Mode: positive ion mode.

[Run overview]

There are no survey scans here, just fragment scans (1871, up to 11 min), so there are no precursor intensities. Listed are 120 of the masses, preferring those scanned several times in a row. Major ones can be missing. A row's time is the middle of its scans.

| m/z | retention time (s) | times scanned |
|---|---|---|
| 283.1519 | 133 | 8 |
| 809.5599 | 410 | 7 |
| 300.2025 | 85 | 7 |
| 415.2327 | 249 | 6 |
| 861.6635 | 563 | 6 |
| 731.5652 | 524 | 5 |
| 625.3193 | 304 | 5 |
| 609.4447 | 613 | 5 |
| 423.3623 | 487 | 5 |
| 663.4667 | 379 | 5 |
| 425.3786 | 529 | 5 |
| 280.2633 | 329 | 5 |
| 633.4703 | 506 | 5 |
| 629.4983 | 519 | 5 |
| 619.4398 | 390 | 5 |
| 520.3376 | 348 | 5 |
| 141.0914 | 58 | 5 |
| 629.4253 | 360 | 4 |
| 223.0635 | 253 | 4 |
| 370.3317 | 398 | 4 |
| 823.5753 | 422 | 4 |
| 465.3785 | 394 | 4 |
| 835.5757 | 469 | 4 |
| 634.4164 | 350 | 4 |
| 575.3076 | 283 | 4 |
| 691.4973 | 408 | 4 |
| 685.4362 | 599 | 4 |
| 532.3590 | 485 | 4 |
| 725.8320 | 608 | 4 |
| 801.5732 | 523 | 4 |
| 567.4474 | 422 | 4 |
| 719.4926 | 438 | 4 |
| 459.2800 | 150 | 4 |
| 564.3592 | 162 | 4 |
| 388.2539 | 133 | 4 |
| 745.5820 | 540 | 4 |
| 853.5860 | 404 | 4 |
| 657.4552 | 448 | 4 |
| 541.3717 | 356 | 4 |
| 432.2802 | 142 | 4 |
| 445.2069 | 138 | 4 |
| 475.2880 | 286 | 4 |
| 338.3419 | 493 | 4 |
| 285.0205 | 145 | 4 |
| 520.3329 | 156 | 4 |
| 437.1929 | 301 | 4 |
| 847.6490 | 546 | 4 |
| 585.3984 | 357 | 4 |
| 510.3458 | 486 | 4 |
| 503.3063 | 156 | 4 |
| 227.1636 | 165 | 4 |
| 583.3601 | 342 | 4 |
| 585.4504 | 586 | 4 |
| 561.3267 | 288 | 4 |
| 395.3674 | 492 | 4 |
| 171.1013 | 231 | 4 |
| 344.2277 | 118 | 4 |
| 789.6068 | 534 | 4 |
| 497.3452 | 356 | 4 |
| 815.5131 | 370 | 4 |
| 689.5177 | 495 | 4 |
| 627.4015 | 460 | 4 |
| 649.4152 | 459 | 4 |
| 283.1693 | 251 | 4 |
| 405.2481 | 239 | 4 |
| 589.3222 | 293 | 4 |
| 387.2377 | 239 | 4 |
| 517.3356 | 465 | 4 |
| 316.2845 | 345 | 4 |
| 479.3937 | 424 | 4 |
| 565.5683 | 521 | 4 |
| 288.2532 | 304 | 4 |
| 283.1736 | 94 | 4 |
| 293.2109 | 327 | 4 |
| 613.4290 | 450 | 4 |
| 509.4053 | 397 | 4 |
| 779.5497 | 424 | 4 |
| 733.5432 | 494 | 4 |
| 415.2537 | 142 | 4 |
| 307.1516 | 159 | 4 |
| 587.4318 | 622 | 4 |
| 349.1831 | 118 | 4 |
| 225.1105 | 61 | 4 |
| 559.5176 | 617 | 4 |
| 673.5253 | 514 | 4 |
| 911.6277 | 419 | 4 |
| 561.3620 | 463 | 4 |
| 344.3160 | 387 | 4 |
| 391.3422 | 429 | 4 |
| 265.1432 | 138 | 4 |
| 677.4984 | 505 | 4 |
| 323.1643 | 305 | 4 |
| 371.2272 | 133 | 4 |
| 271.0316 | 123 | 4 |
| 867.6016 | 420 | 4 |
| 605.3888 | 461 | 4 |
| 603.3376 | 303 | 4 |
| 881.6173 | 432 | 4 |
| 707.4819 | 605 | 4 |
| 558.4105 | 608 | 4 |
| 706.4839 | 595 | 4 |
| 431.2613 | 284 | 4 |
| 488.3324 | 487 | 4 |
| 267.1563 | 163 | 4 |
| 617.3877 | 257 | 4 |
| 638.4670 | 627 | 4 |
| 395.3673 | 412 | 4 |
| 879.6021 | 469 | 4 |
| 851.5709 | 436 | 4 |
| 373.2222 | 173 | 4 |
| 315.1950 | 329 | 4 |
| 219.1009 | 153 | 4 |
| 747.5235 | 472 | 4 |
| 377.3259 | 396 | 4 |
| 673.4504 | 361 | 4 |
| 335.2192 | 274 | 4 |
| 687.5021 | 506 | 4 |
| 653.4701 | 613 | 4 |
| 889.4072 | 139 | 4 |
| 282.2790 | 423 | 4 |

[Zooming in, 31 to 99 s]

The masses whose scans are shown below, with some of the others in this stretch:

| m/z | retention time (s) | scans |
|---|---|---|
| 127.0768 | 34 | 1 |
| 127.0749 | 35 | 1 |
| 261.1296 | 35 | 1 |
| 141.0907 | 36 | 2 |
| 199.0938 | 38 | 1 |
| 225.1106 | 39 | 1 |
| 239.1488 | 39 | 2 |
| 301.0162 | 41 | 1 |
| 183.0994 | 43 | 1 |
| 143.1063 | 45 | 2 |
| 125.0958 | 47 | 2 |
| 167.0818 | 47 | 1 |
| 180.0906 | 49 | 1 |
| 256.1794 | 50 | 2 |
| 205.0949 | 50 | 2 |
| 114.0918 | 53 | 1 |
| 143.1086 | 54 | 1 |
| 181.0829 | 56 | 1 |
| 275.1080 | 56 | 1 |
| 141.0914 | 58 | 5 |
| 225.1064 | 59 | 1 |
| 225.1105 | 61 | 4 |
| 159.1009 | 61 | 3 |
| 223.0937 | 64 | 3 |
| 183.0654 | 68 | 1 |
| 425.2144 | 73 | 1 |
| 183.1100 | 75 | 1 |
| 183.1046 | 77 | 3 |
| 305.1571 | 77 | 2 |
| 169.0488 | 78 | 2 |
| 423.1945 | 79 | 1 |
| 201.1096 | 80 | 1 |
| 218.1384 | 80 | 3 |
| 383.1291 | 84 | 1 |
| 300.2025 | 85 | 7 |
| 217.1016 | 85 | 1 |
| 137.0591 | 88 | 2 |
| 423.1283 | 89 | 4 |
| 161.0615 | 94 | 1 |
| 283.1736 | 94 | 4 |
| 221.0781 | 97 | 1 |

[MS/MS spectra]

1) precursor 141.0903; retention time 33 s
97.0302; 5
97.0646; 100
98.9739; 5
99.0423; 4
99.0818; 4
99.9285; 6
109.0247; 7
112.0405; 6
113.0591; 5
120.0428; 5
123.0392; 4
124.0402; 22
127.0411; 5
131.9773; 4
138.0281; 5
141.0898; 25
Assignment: Ion formula C8H13O2+; adduct and structure open. This scan alone may not settle the call. (p = 0.96).
Annotated peaks:
141.0898 precursor
113.0591 C6H9O2+ (loss of C2H4)
97.0646 C6H9O+ (loss of C2H4O)

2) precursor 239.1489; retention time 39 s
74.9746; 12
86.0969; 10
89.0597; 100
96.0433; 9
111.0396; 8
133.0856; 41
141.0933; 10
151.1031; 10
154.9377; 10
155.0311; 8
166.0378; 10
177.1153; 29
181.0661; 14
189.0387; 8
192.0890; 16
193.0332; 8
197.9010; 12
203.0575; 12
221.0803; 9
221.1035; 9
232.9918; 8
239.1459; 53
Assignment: Small ions: 133.0856 C6H13O3+, 89.0597 C4H9O2+, 86.0969 C5H12N+. Commonly read as 133.0856 (polyethylene glycol unit), 89.0597 (polyethylene glycol unit), though other structures fit.

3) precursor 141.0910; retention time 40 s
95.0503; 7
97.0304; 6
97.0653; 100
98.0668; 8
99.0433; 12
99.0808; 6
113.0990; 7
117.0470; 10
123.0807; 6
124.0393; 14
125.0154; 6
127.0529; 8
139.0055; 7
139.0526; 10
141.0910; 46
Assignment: Ion formula C8H13O2+; adduct and structure open. This scan alone may not settle the call. (p = 0.98).
Annotated peaks:
141.0910 precursor
123.0807 C8H11O+ (loss of H2O)
99.0808 C6H11O+ (loss of C2H2O)
99.0433 C5H7O2+ (loss of C3H6)
97.0653 C6H9O+ (loss of C2H4O)

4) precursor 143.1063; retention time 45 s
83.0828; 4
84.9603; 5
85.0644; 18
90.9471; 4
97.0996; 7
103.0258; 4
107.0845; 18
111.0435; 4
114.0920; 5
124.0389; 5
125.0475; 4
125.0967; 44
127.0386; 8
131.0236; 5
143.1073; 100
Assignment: Likely formula C8H14O2 ([M+H]+, ion C8H15O2+). This scan alone may not settle the call. (p = 0.83).
Annotated peaks:
143.1073 precursor
125.0967 C8H13O+ (loss of H2O)
107.0845 C8H11+ (loss of 2 H2O)
85.0644 C5H9O+ (loss of C3H6O)
Candidates for C8H14O2 [M+H]+, with the chance of each:
0.20 gamma-Octanolactone, CCCCC1CCC(=O)O1
0.04 5,7-dimethyloxepan-2-one, CC1CCC(=O)OC(C)C1
0.04 4-butyloxolan-2-one, CCCCC1COC(=O)C1
0.72 not listed

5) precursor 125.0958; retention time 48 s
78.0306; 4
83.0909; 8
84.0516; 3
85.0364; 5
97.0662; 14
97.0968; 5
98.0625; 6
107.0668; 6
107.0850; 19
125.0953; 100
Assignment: Best ion formula, uncertain: C8H13O+.

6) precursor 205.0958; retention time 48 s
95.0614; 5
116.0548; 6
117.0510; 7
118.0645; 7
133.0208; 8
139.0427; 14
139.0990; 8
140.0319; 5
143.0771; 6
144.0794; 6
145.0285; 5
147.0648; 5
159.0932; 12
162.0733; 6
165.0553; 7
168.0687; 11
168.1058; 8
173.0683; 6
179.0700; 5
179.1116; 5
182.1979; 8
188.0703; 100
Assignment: Mass differences fit NH3 to 188.0703. Small ions: 118.0645 C8H8N+.

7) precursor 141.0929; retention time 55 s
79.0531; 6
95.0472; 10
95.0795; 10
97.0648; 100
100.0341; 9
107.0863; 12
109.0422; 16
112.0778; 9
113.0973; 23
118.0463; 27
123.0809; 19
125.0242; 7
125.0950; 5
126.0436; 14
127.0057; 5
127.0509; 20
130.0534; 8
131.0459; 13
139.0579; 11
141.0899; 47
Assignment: Mass differences fit CO to 113.0973. Small ions: 123.0809 C8H11O+, 97.0648 C6H9O+.

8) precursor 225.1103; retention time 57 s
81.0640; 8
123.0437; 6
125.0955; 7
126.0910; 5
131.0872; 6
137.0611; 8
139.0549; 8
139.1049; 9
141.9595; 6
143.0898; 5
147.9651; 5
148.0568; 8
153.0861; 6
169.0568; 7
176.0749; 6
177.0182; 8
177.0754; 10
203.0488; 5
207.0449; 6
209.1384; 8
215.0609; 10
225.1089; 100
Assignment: Best ion formula, uncertain: C10H18NaO4+. This scan alone may not settle the call.

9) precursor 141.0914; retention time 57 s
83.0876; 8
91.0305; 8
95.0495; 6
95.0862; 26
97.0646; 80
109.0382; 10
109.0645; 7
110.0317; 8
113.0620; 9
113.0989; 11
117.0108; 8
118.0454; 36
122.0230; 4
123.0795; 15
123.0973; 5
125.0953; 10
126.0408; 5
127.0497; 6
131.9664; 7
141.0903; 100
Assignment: Ion formula C8H13O2+; adduct and structure open. This scan alone may not settle the call. (p = 0.97).
Annotated peaks:
141.0903 precursor
123.0795 C8H11O+ (loss of H2O)
109.0645 C7H9O+ (loss of CH4O)
97.0646 C6H9O+ (loss of C2H4O)
95.0862 C7H11+ (loss of CH2O2)
95.0495 C6H7O+ (loss of C2H6O)

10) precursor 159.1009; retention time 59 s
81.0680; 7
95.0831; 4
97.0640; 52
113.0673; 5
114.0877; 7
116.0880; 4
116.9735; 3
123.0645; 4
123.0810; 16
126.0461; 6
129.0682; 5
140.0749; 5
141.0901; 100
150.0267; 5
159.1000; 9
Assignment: Ion formula C8H15O3+; adduct and structure open. This scan alone may not settle the call. (p = 0.92).
Annotated peaks:
159.1000 precursor
141.0901 C8H13O2+ (loss of H2O)
123.0810 C8H11O+ (loss of 2 H2O)
97.0640 C6H9O+ (loss of C2H6O2)

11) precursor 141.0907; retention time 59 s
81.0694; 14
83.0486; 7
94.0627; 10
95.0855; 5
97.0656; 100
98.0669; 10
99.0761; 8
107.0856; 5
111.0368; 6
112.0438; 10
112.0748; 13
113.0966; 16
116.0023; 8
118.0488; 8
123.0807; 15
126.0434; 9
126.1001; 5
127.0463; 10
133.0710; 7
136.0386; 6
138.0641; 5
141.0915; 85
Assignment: Ion formula C8H13O2+; adduct and structure open. This scan alone may not settle the call. (p = 0.97).
Annotated peaks:
141.0915 precursor
123.0807 C8H11O+ (loss of H2O)
113.0966 C7H13O+ (loss of CO)
97.0656 C6H9O+ (loss of C2H4O)
95.0855 C7H11+ (loss of CH2O2)
83.0486 C5H7O+ (loss of C3H6O)
81.0694 C6H9+ (loss of C2H4O2)

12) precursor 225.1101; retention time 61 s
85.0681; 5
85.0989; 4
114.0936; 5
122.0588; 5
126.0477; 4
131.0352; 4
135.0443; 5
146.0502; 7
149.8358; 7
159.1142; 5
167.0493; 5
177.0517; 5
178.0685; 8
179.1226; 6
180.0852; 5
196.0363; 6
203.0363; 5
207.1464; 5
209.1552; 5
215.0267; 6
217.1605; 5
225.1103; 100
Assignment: Best ion formula, uncertain: C10H18NaO4+. This scan alone may not settle the call.

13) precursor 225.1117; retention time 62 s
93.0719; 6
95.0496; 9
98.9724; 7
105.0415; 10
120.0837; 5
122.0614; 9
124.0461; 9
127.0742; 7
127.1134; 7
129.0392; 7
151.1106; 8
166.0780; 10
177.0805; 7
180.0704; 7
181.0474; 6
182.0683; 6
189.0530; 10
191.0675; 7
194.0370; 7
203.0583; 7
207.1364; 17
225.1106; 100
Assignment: Best ion formula, uncertain: C12H17O4+. This scan alone may not settle the call.

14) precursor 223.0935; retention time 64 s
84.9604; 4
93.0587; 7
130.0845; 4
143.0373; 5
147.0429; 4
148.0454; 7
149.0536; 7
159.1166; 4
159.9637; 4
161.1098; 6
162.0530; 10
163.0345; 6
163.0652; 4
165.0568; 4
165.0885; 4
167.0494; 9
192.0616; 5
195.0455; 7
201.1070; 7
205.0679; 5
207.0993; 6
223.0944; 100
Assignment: Best ion formula, uncertain: C10H16NaO4+. This scan alone may not settle the call.

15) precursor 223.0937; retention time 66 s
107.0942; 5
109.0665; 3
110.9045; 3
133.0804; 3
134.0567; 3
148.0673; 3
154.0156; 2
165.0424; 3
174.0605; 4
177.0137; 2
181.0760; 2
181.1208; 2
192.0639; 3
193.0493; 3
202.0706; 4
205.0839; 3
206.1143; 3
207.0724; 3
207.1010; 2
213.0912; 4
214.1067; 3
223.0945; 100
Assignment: Best ion formula, uncertain: C10H16NaO4+. This scan alone may not settle the call.

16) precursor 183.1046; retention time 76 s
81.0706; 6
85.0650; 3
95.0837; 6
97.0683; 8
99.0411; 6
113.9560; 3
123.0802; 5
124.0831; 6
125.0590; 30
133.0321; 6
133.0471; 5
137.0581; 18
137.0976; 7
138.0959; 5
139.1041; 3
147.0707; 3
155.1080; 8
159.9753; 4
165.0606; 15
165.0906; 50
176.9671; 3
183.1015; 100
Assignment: Not annotated.

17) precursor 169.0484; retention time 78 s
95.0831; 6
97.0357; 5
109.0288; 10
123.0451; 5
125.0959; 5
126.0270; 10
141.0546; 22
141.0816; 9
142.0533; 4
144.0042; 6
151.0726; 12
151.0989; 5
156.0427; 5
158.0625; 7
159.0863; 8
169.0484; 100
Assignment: Small ions: 141.0546 C7H9O3+, 109.0288 C6H5O2+.

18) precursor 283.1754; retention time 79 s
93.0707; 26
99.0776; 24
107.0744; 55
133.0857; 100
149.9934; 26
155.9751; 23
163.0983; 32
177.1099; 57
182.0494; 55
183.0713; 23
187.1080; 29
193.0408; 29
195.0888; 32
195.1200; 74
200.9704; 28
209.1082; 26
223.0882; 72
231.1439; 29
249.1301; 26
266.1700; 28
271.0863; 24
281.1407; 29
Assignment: Best ion formula, uncertain: C12H27O7+. This scan alone may not settle the call.

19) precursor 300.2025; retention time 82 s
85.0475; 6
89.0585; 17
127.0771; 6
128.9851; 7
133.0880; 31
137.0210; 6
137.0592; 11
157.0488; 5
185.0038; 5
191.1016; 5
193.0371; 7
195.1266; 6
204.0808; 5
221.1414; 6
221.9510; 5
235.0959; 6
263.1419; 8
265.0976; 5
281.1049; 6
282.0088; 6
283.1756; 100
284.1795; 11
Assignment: Best ion formula, uncertain: C12H30NO7+. This scan alone may not settle the call. (p = 0.86).
Annotated peaks:
283.1756 C12H27O7+ (loss of NH3)
157.0488 C7H9O4+
137.0592 C8H9O2+

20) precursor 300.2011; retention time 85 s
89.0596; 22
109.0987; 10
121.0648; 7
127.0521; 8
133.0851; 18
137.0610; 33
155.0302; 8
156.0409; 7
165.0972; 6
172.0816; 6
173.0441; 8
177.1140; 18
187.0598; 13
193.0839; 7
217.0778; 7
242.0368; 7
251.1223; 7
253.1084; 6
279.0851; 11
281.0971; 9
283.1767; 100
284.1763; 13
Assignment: Best ion formula, uncertain: C12H30NO7+. This scan alone may not settle the call.

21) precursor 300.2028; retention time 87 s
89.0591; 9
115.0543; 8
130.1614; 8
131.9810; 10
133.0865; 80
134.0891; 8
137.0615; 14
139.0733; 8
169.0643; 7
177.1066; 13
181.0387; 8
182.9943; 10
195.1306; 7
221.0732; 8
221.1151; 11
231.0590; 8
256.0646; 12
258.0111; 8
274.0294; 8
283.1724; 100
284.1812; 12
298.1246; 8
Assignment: Best ion formula, uncertain: C12H30NO7+. This scan alone may not settle the call.

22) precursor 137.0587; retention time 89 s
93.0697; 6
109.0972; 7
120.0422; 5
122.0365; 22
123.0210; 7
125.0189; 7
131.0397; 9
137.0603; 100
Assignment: Mass differences fit CO2 to 93.0697. Small ions: 93.0697 C7H9+.

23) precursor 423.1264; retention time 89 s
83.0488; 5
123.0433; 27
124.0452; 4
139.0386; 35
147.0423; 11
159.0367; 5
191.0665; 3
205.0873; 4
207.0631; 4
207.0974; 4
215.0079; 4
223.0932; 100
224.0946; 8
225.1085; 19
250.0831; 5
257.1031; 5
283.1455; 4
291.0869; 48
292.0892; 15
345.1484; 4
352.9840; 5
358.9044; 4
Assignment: Best ion formula, uncertain: C20H23O10+. Much of the strong signal is not assigned to this ion.

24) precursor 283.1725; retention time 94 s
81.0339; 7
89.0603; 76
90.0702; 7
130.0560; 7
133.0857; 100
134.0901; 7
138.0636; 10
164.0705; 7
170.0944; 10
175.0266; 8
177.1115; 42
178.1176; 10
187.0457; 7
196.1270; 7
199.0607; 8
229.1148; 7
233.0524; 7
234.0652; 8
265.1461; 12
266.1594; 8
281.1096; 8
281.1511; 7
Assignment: Small ions: 89.0603 C4H9O2+, 81.0339 C5H5O+. Commonly read as 89.0603 (polyethylene glycol unit), though other structures fit.

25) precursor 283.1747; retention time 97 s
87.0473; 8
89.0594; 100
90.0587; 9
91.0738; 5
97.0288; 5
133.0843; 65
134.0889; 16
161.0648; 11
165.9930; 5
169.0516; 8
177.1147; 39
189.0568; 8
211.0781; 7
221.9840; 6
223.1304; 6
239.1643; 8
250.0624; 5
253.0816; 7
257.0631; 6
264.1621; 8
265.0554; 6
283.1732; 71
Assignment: Tentatively Hexaethylene glycol, OCCOCCOCCOCCOCCOCCO (C12H26O7, [M+H]+).

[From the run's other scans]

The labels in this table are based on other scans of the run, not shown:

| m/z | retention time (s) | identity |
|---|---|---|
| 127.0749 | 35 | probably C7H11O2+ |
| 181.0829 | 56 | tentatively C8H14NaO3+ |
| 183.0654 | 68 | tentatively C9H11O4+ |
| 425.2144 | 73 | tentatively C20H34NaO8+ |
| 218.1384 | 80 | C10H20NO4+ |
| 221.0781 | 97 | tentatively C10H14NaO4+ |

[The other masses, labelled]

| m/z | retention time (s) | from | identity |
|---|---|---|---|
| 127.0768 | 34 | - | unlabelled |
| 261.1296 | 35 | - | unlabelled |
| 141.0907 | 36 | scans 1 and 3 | probably C8H13O2+ |
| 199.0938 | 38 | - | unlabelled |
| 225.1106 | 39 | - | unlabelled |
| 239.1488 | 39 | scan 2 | unlabelled |
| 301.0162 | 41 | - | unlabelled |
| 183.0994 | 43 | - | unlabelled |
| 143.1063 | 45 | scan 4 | probably C8H14O2 [M+H]+ |
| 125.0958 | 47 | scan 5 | tentatively C8H13O+ |
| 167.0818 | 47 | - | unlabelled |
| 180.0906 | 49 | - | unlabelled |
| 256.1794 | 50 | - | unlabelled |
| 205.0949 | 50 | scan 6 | unlabelled |
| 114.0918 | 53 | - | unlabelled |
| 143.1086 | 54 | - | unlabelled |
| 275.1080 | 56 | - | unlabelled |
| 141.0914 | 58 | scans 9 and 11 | probably C8H13O2+ |
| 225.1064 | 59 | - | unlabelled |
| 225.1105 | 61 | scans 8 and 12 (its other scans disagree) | tentatively C10H18NaO4+ |
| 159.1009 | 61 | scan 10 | probably C8H15O3+ |
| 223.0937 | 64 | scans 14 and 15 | tentatively C10H16NaO4+ |
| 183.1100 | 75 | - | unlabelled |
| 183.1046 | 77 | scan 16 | unlabelled |
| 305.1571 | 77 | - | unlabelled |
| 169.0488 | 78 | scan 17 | unlabelled |
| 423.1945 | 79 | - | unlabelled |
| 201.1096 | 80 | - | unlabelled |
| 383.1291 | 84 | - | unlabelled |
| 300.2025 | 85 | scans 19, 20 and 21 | tentatively C12H30NO7+ |
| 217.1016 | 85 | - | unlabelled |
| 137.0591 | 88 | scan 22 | unlabelled |
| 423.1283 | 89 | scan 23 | tentatively C20H23O10+ (the spectrum may be mixed) |
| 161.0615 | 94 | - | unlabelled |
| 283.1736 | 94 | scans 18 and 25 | tentatively Hexaethylene glycol, C12H26O7 [M+H]+, usually a lab contaminant |